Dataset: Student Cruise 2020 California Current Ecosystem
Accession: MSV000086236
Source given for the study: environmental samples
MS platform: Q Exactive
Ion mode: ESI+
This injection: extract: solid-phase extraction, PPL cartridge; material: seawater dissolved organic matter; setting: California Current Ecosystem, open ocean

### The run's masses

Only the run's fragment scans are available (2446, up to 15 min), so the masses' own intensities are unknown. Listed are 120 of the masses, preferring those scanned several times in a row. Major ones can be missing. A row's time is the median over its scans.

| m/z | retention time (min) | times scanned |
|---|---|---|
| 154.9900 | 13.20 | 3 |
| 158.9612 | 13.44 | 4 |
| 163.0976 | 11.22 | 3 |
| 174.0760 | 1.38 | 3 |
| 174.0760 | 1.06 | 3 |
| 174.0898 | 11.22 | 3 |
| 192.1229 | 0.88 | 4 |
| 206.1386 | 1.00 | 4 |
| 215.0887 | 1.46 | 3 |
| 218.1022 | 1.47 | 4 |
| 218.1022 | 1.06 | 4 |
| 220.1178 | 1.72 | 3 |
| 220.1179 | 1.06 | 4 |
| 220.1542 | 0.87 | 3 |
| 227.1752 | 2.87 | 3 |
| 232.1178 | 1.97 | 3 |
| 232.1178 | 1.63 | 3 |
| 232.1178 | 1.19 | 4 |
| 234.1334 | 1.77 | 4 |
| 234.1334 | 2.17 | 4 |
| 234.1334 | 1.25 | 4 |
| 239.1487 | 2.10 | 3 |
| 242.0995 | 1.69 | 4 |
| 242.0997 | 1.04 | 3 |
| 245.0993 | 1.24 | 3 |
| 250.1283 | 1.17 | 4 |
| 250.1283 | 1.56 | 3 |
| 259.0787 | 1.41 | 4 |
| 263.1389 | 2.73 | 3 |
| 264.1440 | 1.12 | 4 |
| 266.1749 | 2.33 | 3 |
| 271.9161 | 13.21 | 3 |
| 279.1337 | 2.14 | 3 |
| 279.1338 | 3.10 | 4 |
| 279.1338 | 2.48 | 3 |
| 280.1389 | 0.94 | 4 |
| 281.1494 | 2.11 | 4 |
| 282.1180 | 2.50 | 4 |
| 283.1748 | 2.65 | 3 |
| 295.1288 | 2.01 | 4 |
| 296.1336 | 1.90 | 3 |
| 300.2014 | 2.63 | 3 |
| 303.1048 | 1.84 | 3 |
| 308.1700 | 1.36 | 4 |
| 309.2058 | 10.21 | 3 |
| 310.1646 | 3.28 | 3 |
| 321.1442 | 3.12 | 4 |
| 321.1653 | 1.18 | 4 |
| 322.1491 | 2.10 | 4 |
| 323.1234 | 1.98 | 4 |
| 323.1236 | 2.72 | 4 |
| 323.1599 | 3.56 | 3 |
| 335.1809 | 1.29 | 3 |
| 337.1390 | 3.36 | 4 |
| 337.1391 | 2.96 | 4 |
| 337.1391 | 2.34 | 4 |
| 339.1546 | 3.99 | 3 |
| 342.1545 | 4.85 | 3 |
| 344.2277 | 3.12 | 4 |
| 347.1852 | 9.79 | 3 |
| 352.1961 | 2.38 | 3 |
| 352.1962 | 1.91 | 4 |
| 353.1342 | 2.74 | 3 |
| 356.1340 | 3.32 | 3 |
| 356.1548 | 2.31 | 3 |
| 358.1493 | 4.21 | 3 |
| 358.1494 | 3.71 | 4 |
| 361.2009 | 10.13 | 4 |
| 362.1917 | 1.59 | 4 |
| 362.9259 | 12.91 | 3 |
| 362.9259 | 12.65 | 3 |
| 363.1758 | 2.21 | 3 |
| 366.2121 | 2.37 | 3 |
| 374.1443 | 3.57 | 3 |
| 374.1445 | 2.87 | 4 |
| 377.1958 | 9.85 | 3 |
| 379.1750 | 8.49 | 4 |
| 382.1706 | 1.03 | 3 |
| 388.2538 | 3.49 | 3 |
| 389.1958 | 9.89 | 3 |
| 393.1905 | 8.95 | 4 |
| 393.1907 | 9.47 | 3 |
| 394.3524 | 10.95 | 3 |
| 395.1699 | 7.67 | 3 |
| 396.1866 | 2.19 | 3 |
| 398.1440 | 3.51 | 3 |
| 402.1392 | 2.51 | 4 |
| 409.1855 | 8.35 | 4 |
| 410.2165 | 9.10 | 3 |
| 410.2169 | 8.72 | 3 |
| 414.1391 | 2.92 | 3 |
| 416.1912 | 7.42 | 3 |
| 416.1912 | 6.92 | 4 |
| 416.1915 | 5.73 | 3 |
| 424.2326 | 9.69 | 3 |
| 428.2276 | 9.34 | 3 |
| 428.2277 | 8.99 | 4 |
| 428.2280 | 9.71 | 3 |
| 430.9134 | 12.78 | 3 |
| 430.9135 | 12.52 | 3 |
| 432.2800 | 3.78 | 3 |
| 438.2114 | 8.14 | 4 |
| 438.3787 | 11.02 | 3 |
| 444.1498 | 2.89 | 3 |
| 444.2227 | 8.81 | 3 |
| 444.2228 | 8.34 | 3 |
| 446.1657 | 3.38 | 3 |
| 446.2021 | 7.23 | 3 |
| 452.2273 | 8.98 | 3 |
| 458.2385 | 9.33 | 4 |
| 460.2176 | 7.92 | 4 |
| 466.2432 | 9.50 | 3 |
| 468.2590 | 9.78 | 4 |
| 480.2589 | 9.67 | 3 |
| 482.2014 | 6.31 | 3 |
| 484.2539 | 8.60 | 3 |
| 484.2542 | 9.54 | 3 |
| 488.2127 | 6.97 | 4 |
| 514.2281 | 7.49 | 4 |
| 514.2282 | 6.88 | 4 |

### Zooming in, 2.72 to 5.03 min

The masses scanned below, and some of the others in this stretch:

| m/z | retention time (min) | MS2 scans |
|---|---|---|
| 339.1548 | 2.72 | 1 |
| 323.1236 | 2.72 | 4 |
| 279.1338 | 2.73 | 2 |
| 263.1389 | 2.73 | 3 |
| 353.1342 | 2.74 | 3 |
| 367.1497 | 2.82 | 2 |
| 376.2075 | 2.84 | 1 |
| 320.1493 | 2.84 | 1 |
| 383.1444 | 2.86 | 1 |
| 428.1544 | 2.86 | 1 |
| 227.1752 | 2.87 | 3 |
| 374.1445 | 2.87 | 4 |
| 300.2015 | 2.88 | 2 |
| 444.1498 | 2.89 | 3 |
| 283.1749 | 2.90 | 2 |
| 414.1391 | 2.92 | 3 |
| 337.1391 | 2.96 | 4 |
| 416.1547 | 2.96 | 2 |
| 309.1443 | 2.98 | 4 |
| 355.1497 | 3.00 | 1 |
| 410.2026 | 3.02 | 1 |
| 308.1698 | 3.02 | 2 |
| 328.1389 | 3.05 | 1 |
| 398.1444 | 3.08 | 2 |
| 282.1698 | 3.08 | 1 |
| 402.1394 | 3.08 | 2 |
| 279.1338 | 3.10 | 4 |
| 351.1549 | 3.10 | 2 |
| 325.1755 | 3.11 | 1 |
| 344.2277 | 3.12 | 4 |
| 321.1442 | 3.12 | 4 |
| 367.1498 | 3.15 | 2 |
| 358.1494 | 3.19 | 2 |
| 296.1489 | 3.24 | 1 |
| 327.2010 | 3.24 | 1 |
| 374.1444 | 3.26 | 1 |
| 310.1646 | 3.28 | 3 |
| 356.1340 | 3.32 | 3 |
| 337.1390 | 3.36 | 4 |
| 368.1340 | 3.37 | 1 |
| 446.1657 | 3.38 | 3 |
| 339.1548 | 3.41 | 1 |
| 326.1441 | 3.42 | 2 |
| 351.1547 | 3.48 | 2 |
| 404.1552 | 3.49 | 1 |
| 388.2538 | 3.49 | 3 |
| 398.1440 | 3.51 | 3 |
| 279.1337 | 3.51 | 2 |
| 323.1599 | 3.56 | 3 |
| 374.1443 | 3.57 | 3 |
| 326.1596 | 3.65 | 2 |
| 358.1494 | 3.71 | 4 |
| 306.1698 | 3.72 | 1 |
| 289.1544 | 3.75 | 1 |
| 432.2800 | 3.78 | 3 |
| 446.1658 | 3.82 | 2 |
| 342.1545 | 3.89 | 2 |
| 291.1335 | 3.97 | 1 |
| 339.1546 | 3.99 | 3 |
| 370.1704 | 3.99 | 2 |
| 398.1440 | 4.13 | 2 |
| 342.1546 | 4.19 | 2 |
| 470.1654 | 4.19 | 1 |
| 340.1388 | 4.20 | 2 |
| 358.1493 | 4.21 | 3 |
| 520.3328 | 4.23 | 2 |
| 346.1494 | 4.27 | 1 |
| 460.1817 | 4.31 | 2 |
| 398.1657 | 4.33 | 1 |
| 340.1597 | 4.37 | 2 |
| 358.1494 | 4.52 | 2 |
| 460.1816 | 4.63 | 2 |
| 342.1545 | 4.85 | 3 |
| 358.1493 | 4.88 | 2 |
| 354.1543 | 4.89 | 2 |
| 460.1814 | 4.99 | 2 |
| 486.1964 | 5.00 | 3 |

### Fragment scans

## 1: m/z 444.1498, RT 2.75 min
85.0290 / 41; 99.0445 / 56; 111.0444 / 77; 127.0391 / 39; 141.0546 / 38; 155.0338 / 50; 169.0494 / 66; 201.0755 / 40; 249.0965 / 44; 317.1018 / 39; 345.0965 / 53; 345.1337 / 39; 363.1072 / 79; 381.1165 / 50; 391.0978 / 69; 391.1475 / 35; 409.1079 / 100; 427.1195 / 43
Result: Ion formula C19H26NO11+; adduct and structure open. Confidence 0.91.
Fragment ions: 391.1475 C16H25NO10+•; 363.1072 C18H19O8+; 317.1018 C17H17O6+; 249.0965 C10H17O7+; 201.0755 C9H13O5+; 169.0494 C8H9O4+; 155.0338 C7H7O4+; 141.0546 C7H9O3+; 127.0391 C6H7O3+; 111.0444 C6H7O2+; 99.0445 C5H7O2+; 85.0290 C4H5O2+

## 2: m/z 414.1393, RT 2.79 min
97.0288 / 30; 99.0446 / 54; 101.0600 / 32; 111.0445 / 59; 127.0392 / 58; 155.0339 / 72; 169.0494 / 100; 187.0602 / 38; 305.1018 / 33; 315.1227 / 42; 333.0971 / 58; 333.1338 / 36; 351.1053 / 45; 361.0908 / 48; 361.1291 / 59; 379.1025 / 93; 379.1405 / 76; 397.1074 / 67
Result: Likely formula C18H20O10 ([M+NH4]+, ion C18H24NO10+). Confidence 0.90.
Fragment ions: 379.1025 C18H19O9+; 333.0971 C17H17O7+; 305.1018 C16H17O6+; 187.0602 C8H11O5+; 169.0494 C8H9O4+; 155.0339 C7H7O4+; 127.0392 C6H7O3+; 111.0445 C6H7O2+; 101.0600 C5H9O2+; 99.0446 C5H7O2+; 97.0288 C5H5O2+

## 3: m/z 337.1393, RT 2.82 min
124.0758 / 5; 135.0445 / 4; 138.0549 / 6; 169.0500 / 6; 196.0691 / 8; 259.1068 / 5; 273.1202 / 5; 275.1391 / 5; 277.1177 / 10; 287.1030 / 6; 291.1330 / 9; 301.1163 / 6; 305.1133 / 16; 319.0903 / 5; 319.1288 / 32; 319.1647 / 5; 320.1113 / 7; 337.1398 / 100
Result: Best ion formula, uncertain: C16H21N2O6+. Confidence 0.81.
Fragment ions: 337.1398 precursor; 319.1288 C16H19N2O5+; 305.1133 C15H17N2O5+; 287.1030 C15H15N2O4+; 275.1391 C15H19N2O3+; 169.0500 C8H9O4+; 138.0549 C7H8NO2+; 135.0445 C8H7O2+; 124.0758 C7H10NO+

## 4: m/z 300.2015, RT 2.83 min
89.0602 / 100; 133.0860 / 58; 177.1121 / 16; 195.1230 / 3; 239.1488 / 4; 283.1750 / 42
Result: [M+NH4]+ of C12H26O7: Hexaethylene glycol, OCCOCCOCCOCCOCCOCCO. Confidence 0.95. Likely class: Organooxygen compounds.
Fragment ions: 283.1750 C12H27O7+; 133.0860 C6H13O3+; 89.0602 C4H9O2+
Possible structures for C12H26O7 [M+NH4]+ (probability): 0.95 Hexaethylene glycol, OCCOCCOCCOCCOCCOCCO; 0.05 not listed

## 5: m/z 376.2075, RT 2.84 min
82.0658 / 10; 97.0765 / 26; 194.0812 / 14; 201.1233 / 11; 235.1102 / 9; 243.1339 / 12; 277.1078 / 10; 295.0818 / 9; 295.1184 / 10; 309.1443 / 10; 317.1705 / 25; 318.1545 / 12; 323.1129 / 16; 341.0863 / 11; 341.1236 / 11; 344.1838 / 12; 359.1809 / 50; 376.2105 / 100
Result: Formula candidates: C16H30N3O7+ 0.96. If C16H30N3O7+: fragment formulas: 359.1809 C16H27N2O7+, 318.1545 C14H24NO7+, 317.1705 C14H25N2O6+, 309.1443 C15H21N2O5+, 243.1339 C11H19N2O4+, 201.1233 C9H17N2O3+, 194.0812 C10H12NO3+, 97.0765 C5H9N2+, 82.0658 C5H8N+. Precursor loses NH3 to 359.1809.

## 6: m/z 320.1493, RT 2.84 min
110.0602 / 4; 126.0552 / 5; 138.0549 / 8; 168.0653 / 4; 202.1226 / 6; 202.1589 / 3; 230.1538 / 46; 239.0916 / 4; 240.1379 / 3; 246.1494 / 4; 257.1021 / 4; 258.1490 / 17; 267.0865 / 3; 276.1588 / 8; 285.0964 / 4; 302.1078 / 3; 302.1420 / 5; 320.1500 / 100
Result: Likely formula C17H21NO5 ([M+H]+, ion C17H22NO5+). Confidence 0.85.
Fragment ions: 320.1500 precursor; 258.1490 C16H20NO2+; 246.1494 C15H20NO2+; 240.1379 C16H18NO+; 239.0916 C12H15O5+; 230.1538 C15H20NO+; 202.1589 C14H20N+; 202.1226 C13H16NO+; 168.0653 C8H10NO3+; 138.0549 C7H8NO2+; 126.0552 C6H8NO2+; 110.0602 C6H8NO+

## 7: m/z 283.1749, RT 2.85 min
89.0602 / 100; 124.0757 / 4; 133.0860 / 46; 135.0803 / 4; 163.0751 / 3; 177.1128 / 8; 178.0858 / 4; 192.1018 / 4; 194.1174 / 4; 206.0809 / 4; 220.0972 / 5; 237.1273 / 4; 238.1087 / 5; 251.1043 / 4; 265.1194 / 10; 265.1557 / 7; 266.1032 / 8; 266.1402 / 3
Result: Comes out with scan 4, and the two masses fit one molecule, C12H26O7, as [M+NH4]+ there and [M+H]+ here. Going by this scan only: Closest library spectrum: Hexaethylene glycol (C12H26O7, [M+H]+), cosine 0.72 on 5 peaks; too weak to name it. Formula candidates: C12H27O7+ 0.52. The first would be C12H26O7 as [M+H]+. If C12H27O7+: assigned ions: 177.1128 C8H17O4+, 133.0860 C6H13O3+, 89.0602 C4H9O2+.

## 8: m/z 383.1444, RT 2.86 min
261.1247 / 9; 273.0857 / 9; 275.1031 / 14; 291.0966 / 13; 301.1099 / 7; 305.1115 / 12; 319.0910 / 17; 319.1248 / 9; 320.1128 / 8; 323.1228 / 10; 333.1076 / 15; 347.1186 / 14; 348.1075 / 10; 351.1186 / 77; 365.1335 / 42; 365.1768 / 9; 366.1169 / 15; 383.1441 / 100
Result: Likely formula C17H22N2O8 ([M+H]+, ion C17H23N2O8+).

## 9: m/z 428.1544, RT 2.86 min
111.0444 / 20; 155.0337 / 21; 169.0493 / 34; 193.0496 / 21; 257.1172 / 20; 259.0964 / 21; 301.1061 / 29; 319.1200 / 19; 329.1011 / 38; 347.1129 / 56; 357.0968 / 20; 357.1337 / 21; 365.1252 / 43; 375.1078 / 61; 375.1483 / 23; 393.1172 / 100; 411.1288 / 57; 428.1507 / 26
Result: Likely formula C19H22O10 ([M+NH4]+, ion C19H26NO10+). Confidence 0.85.
Fragment ions: 411.1288 C19H23O10+; 375.1078 C19H19O8+; 357.0968 C19H17O7+; 347.1129 C18H19O7+; 259.0964 C15H15O4+; 257.1172 C16H17O3+; 193.0496 C10H9O4+; 169.0493 C8H9O4+; 155.0337 C7H7O4+; 111.0444 C6H7O2+

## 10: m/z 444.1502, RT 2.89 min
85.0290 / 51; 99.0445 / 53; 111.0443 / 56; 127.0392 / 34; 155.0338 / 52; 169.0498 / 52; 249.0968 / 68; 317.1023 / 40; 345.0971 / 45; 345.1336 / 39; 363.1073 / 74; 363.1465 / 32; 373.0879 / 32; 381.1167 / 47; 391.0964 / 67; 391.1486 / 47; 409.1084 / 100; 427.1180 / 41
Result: Ion formula C19H26NO11+; adduct and structure open. Confidence 0.91.
Fragment ions: 391.1486 C16H25NO10+•; 363.1073 C18H19O8+; 345.0971 C18H17O7+; 317.1023 C17H17O6+; 249.0968 C10H17O7+; 169.0498 C8H9O4+; 155.0338 C7H7O4+; 127.0392 C6H7O3+; 111.0443 C6H7O2+; 99.0445 C5H7O2+; 85.0290 C4H5O2+

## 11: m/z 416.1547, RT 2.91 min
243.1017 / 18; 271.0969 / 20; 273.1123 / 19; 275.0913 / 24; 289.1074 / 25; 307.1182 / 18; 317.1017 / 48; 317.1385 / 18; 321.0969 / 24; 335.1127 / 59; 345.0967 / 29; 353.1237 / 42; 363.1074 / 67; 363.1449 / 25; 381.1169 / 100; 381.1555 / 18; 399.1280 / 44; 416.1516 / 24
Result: Likely formula C18H22O10 ([M+NH4]+, ion C18H26NO10+). Confidence 0.97.
Fragment ions: 416.1516 precursor; 363.1074 C18H19O8+; 353.1237 C17H21O8+; 345.0967 C18H17O7+; 335.1127 C17H19O7+; 321.0969 C16H17O7+; 317.1017 C17H17O6+; 307.1182 C16H19O6+; 289.1074 C16H17O5+; 275.0913 C15H15O5+; 273.1123 C16H17O4+; 271.0969 C16H15O4+; 243.1017 C15H15O3+

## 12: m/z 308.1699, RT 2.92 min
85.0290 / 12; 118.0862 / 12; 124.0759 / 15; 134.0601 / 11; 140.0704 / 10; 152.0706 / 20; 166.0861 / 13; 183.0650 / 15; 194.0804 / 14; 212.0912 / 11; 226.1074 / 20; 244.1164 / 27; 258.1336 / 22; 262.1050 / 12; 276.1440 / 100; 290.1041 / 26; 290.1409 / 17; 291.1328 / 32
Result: Best ion formula, uncertain: C13H26NO7+. This ion alone may not settle the call. Confidence 0.74.
Fragment ions: 276.1440 C12H22NO6+; 258.1336 C12H20NO5+; 226.1074 C11H16NO4+; 166.0861 C9H12NO2+; 152.0706 C8H10NO2+; 140.0704 C7H10NO2+; 134.0601 C8H8NO+; 124.0759 C7H10NO+; 118.0862 C5H12NO2+; 85.0290 C4H5O2+

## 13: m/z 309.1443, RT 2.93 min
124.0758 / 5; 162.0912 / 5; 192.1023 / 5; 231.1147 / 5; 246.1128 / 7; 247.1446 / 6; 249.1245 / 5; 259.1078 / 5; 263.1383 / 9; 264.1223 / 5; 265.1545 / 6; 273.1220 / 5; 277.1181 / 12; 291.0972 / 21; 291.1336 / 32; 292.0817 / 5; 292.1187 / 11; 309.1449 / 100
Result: Ion formula C15H21N2O5+; adduct and structure open. Confidence 1.00.
Fragment ions: 309.1449 precursor; 292.1187 C15H18NO5+; 277.1181 C14H17N2O4+; 265.1545 C14H21N2O3+; 259.1078 C14H15N2O3+; 249.1245 C13H17N2O3+; 247.1446 C14H19N2O2+; 246.1128 C14H16NO3+; 192.1023 C11H14NO2+; 162.0912 C10H12NO+; 124.0758 C7H10NO+

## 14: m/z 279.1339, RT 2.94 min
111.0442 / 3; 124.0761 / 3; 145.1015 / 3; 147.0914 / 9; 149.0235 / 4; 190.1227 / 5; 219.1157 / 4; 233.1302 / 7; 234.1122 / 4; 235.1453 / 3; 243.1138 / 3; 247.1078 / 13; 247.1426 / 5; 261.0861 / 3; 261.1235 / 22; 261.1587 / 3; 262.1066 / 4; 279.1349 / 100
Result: Likely formula C14H18N2O4 ([M+H]+, ion C14H19N2O4+). Confidence 0.79.
Fragment ions: 279.1349 precursor; 261.1235 C14H17N2O3+; 247.1078 C13H15N2O3+; 243.1138 C14H15N2O2+; 235.1453 C13H19N2O2+; 234.1122 C13H16NO3+; 190.1227 C12H16NO+; 149.0235 C8H5O3+; 147.0914 C9H11N2+; 145.1015 C11H13+; 124.0761 C7H10NO+; 111.0442 C6H7O2+

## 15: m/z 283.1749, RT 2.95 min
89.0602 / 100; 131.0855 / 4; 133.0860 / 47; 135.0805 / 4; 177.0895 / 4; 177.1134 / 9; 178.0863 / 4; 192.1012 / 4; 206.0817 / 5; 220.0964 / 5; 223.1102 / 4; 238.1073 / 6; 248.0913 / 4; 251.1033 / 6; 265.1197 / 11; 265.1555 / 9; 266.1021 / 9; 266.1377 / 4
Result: Comes out with scan 4, and the two masses fit one molecule, C12H26O7, as [M+NH4]+ there and [M+H]+ here. Going by this scan only: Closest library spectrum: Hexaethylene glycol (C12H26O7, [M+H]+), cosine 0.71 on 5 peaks; too weak to name it. Formula candidates: C12H27O7+ 0.60. The first would be C12H26O7 as [M+H]+. If C12H27O7+: assigned ions: 177.1134 C8H17O4+, 133.0860 C6H13O3+, 89.0602 C4H9O2+.

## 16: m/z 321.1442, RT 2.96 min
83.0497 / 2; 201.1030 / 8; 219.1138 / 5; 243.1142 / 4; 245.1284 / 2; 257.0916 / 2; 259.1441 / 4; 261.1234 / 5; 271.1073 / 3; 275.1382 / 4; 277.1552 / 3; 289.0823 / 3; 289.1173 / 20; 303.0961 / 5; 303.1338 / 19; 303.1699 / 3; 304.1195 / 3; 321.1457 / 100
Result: Ion formula C16H21N2O5+; adduct and structure open. Confidence 1.00.
Fragment ions: 321.1457 precursor; 304.1195 C16H18NO5+; 303.1338 C16H19N2O4+; 277.1552 C15H21N2O3+; 261.1234 C14H17N2O3+; 259.1441 C15H19N2O2+; 245.1284 C14H17N2O2+; 243.1142 C14H15N2O2+; 219.1138 C12H15N2O2+; 201.1030 C12H13N2O+; 83.0497 C5H7O+

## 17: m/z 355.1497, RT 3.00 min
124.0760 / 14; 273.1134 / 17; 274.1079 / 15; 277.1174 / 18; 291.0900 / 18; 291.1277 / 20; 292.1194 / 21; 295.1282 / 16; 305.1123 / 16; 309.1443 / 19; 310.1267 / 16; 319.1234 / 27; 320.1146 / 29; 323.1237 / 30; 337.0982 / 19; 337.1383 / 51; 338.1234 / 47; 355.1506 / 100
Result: Ion formula C16H23N2O7+; adduct and structure open. This ion alone may not settle the call. Confidence 0.93.
Fragment ions: 355.1506 precursor; 338.1234 C16H20NO7+; 323.1237 C15H19N2O6+; 320.1146 C16H18NO6+; 309.1443 C15H21N2O5+; 292.1194 C15H18NO5+; 274.1079 C15H16NO4+; 124.0760 C7H10NO+

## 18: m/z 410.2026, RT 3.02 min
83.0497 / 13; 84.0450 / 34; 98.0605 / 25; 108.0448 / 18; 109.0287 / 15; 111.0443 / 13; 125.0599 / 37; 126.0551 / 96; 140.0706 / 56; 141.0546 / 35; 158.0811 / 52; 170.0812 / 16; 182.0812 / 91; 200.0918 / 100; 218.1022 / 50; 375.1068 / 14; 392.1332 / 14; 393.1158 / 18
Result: Formula candidates: C17H32NO10+ 0.48. Fragments with one fitting formula: 170.0812 C8H12NO3+, 158.0811 C7H12NO3+, 141.0546 C7H9O3+, 140.0706 C7H10NO2+, 126.0551 C6H8NO2+, 125.0599 C7H9O2+, 111.0443 C6H7O2+, 109.0287 C6H5O2+, 108.0448 C6H6NO+, 98.0605 C5H8NO+, 84.0450 C4H6NO+, 83.0497 C5H7O+. Commonly read as 84.0450 (glutamate or glutamine fragment), though other structures fit.

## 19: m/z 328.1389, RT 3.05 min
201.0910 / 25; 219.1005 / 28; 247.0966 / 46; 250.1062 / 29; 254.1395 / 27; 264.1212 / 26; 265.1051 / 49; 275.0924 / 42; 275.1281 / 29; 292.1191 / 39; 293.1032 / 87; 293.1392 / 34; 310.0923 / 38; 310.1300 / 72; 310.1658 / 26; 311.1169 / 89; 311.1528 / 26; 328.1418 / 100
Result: Ion formula C15H22NO7+; adduct and structure open. Confidence 1.00.
Fragment ions: 328.1418 precursor; 310.1300 C15H20NO6+; 293.1032 C15H17O6+; 292.1191 C15H18NO5+; 275.0924 C15H15O5+; 254.1395 C13H20NO4+; 247.0966 C14H15O4+; 201.0910 C13H13O2+

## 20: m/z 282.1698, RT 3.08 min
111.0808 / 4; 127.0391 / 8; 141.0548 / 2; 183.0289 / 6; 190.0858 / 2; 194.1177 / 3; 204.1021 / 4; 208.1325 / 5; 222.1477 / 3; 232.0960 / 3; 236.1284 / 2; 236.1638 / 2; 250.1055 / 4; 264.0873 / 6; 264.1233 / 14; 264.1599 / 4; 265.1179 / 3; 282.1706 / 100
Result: Best ion formula, uncertain: C15H24NO4+.

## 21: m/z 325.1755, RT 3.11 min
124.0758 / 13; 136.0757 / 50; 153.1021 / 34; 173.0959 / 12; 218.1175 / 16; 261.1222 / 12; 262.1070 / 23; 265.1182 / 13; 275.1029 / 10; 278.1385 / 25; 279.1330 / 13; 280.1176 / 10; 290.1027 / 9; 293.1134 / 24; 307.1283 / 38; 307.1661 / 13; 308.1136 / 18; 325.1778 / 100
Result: Best ion formula, uncertain: C16H25N2O5+. Confidence 0.60.
Fragment ions: 325.1778 precursor; 307.1661 C16H23N2O4+; 278.1385 C15H20NO4+; 265.1182 C13H17N2O4+; 218.1175 C13H16NO2+; 173.0959 C12H13O+; 153.1021 C8H13N2O+; 136.0757 C8H10NO+; 124.0758 C7H10NO+

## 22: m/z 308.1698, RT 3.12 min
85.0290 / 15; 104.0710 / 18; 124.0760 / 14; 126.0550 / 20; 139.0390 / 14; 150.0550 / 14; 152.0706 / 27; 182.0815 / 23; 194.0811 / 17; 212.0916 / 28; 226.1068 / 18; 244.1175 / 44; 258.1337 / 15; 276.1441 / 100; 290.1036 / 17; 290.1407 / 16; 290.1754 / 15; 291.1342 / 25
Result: Best ion formula, uncertain: C13H26NO7+. This ion alone may not settle the call. Confidence 0.61.
Fragment ions: 276.1441 C12H22NO6+; 258.1337 C12H20NO5+; 212.0916 C10H14NO4+; 194.0811 C10H12NO3+; 152.0706 C8H10NO2+; 150.0550 C8H8NO2+; 139.0390 C7H7O3+; 126.0550 C6H8NO2+; 124.0760 C7H10NO+; 104.0710 C4H10NO2+; 85.0290 C4H5O2+

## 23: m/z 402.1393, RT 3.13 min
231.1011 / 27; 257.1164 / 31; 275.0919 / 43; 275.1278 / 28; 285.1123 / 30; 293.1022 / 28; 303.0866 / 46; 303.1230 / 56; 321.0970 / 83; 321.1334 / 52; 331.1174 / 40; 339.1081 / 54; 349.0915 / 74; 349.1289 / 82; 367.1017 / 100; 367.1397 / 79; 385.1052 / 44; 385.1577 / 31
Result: Likely formula C17H20O10 ([M+NH4]+, ion C17H24NO10+). Confidence 0.95.
Fragment ions: 349.0915 C17H17O8+; 339.1081 C16H19O8+; 321.0970 C16H17O7+; 303.0866 C16H15O6+; 293.1022 C15H17O6+; 275.1278 C16H19O4+; 275.0919 C15H15O5+

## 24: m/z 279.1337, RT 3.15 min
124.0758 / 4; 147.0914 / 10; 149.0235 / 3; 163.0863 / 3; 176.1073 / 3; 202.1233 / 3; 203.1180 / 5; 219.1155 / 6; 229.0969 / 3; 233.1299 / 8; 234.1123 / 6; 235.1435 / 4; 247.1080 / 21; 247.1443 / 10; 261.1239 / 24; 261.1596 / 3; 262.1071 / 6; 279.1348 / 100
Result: Likely formula C14H18N2O4 ([M+H]+, ion C14H19N2O4+). Confidence 0.78.
Fragment ions: 279.1348 precursor; 262.1071 C14H16NO4+; 261.1239 C14H17N2O3+; 247.1080 C13H15N2O3+; 234.1123 C13H16NO3+; 233.1299 C13H17N2O2+; 229.0969 C13H13N2O2+; 203.1180 C12H15N2O+; 202.1233 C13H16NO+; 176.1073 C11H14NO+; 163.0863 C9H11N2O+; 149.0235 C8H5O3+; 147.0914 C9H11N2+; 124.0758 C7H10NO+

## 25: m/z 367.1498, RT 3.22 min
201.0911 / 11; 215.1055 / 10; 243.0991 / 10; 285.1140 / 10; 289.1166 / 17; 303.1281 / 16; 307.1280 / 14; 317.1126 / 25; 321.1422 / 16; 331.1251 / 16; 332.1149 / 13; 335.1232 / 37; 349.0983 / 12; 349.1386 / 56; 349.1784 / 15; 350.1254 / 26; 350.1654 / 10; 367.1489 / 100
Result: Ion formula C17H23N2O7+; adduct and structure open. This scan alone may not settle the call.

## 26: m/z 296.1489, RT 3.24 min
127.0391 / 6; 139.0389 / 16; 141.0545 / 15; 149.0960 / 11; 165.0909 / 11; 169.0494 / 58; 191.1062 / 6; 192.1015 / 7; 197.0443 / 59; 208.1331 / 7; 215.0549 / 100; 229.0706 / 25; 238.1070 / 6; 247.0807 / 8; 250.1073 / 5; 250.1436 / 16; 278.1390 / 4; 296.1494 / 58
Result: Likely formula C15H21NO5 ([M+H]+, ion C15H22NO5+). Confidence 0.86.
Fragment ions: 296.1494 precursor; 278.1390 C15H20NO4+; 250.1436 C14H20NO3+; 250.1073 C13H16NO4+; 238.1070 C12H16NO4+; 208.1331 C12H18NO2+; 197.0443 C9H9O5+; 192.1015 C11H14NO2+; 191.1062 C12H15O2+; 169.0494 C8H9O4+; 165.0909 C10H13O2+; 149.0960 C10H13O+; 141.0545 C7H9O3+; 139.0389 C7H7O3+; 127.0391 C6H7O3+

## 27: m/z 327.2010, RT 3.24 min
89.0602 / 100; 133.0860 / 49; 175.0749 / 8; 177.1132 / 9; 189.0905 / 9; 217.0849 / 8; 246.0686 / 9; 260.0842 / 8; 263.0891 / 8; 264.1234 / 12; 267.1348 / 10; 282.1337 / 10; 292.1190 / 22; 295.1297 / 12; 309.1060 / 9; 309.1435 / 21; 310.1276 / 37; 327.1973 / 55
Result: Fragments with one fitting formula: 133.0860 C6H13O3+, 89.0602 C4H9O2+. Commonly read as 133.0860 (polyethylene glycol unit), 89.0602 (polyethylene glycol unit), though other structures fit.

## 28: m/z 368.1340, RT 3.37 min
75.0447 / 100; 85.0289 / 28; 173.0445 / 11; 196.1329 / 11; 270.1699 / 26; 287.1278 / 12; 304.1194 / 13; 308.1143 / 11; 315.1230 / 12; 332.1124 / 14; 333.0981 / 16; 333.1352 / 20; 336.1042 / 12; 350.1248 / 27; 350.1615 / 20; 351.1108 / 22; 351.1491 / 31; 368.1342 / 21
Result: Ion formula C17H22NO8+; adduct and structure open. This ion alone may not settle the call. Confidence 0.95.
Fragment ions: 368.1342 precursor; 350.1248 C17H20NO7+; 333.0981 C17H17O7+; 308.1143 C15H18NO6+; 304.1194 C16H18NO5+; 196.1329 C11H18NO2+; 173.0445 C7H9O5+; 85.0289 C4H5O2+; 75.0447 C3H7O2+

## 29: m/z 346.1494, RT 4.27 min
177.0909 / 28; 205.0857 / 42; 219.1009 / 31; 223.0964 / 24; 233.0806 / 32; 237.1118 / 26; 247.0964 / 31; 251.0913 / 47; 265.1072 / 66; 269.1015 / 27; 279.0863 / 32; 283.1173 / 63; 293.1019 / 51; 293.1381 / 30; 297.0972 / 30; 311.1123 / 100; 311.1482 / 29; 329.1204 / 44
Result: Likely formula C15H20O8 ([M+NH4]+, ion C15H24NO8+). Confidence 0.97.
Fragment ions: 311.1123 C15H19O7+; 297.0972 C14H17O7+; 293.1019 C15H17O6+; 283.1173 C14H19O6+; 279.0863 C14H15O6+; 265.1072 C14H17O5+; 251.0913 C13H15O5+; 247.0964 C14H15O4+; 237.1118 C13H17O4+; 233.0806 C13H13O4+; 223.0964 C12H15O4+; 205.0857 C12H13O3+; 177.0909 C11H13O2+

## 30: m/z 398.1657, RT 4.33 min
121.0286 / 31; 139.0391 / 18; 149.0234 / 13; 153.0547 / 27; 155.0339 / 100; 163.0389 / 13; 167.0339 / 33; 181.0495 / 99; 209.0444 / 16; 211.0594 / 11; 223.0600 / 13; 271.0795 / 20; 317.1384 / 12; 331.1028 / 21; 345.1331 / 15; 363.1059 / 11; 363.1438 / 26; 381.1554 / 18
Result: Likely formula C15H24O11 ([M+NH4]+, ion C15H28NO11+). Confidence 0.90.
Fragment ions: 331.1028 C14H19O9+; 209.0444 C10H9O5+; 181.0495 C9H9O4+; 167.0339 C8H7O4+; 163.0389 C9H7O3+; 155.0339 C7H7O4+; 153.0547 C8H9O3+; 149.0234 C8H5O3+; 139.0391 C7H7O3+; 121.0286 C7H5O2+

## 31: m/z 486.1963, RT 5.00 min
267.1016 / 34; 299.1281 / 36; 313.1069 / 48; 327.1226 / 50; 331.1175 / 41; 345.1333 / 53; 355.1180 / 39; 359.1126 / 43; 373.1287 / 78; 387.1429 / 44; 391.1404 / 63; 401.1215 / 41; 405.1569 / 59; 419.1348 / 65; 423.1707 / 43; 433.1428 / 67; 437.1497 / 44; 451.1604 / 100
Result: Ion formula C22H32NO11+; adduct and structure open. Confidence 0.99.
Fragment ions: 451.1604 C22H27O10+; 419.1348 C21H23O9+; 391.1404 C20H23O8+; 373.1287 C20H21O7+; 359.1126 C19H19O7+; 355.1180 C20H19O6+; 345.1333 C19H21O6+; 327.1226 C19H19O5+; 267.1016 C17H15O3+

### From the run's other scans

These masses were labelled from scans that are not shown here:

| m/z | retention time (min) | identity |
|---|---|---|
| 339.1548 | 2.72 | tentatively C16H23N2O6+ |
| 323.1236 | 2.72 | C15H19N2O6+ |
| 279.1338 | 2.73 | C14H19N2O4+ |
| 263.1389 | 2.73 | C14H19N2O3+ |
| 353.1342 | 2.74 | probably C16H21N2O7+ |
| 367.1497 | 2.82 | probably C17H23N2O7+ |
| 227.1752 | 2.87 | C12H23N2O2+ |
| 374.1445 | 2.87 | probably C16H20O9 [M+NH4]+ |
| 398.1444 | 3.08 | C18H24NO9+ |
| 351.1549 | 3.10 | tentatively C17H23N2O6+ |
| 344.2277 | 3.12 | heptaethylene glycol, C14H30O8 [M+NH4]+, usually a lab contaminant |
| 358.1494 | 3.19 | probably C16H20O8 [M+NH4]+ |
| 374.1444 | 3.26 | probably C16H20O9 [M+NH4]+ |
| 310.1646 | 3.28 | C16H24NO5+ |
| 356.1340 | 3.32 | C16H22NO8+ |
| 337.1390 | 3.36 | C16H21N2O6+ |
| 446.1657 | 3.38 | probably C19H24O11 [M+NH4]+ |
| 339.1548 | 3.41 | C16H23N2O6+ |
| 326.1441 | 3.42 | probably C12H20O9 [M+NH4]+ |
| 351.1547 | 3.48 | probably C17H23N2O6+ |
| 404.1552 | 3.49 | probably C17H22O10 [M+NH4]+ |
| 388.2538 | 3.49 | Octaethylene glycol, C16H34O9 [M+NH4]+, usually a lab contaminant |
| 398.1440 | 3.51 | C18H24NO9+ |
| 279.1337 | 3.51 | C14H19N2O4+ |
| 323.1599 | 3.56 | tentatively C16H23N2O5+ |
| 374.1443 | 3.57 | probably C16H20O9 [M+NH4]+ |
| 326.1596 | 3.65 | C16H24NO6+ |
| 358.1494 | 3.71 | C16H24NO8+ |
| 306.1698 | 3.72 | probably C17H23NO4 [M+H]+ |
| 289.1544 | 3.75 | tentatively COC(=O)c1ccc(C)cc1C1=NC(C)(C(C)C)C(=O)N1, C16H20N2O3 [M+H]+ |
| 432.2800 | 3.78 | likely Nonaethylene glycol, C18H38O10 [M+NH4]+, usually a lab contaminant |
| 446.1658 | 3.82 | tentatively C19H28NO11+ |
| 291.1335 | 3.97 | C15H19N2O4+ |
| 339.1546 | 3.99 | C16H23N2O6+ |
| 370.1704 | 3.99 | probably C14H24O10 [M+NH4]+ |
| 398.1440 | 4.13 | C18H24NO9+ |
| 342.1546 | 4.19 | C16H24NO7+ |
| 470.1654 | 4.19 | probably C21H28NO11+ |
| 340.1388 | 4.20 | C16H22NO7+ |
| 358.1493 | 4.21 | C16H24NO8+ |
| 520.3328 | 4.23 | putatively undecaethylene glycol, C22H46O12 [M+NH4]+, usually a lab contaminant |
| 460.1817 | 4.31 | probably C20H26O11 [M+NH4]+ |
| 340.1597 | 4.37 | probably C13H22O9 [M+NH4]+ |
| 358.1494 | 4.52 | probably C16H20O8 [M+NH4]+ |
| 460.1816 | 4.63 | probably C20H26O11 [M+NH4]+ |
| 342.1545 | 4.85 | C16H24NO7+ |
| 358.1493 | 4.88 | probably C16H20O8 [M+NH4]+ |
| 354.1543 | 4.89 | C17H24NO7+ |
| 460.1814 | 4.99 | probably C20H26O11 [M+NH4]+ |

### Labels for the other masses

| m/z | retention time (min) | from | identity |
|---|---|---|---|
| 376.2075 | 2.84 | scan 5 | not assigned |
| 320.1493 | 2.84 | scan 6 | probably C17H21NO5 [M+H]+ |
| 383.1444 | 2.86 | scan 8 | probably C17H22N2O8 [M+H]+ |
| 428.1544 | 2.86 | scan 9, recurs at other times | probably C19H22O10 [M+NH4]+ (perhaps background, or a peak's tail) |
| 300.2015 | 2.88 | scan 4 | Hexaethylene glycol, C12H26O7 [M+NH4]+, usually a lab contaminant |
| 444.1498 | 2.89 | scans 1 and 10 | C19H26NO11+ |
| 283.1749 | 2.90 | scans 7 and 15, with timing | probably [M+H]+ of the molecule that gives 300.2015 (Hexaethylene glycol), usually a lab contaminant |
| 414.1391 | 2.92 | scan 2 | probably C18H20O10 [M+NH4]+ |
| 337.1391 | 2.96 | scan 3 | tentatively C16H21N2O6+ |
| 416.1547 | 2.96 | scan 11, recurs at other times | probably C18H22O10 [M+NH4]+ (perhaps background, or a peak's tail) |
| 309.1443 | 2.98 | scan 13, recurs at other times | C15H21N2O5+ (perhaps background, or a peak's tail) |
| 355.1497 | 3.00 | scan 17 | probably C16H23N2O7+ |
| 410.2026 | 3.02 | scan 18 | not assigned |
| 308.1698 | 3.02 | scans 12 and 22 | tentatively C13H26NO7+ |
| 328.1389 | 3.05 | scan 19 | C15H22NO7+ |
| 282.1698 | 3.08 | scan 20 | tentatively C15H24NO4+ |
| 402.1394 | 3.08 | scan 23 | probably C17H20O10 [M+NH4]+ |
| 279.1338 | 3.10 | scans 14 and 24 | probably C14H18N2O4 [M+H]+ |
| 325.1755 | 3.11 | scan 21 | tentatively C16H25N2O5+ |
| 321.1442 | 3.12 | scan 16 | C16H21N2O5+ |
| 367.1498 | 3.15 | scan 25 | probably C17H23N2O7+ |
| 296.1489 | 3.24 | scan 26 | probably C15H21NO5 [M+H]+ |
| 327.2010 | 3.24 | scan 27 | not assigned |
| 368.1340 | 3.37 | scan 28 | probably C17H22NO8+ |
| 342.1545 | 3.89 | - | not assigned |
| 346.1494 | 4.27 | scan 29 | probably C15H20O8 [M+NH4]+ |
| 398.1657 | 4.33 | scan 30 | probably C15H24O11 [M+NH4]+ |
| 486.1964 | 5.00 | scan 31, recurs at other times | C22H32NO11+ (perhaps background, or a peak's tail) |

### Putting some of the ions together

- At 2.88 min, 2 masses probably come from one molecule, Hexaethylene glycol (C12H26O7), usually a lab contaminant: 300.2015 [M+NH4]+ and 283.1749 [M+H]+.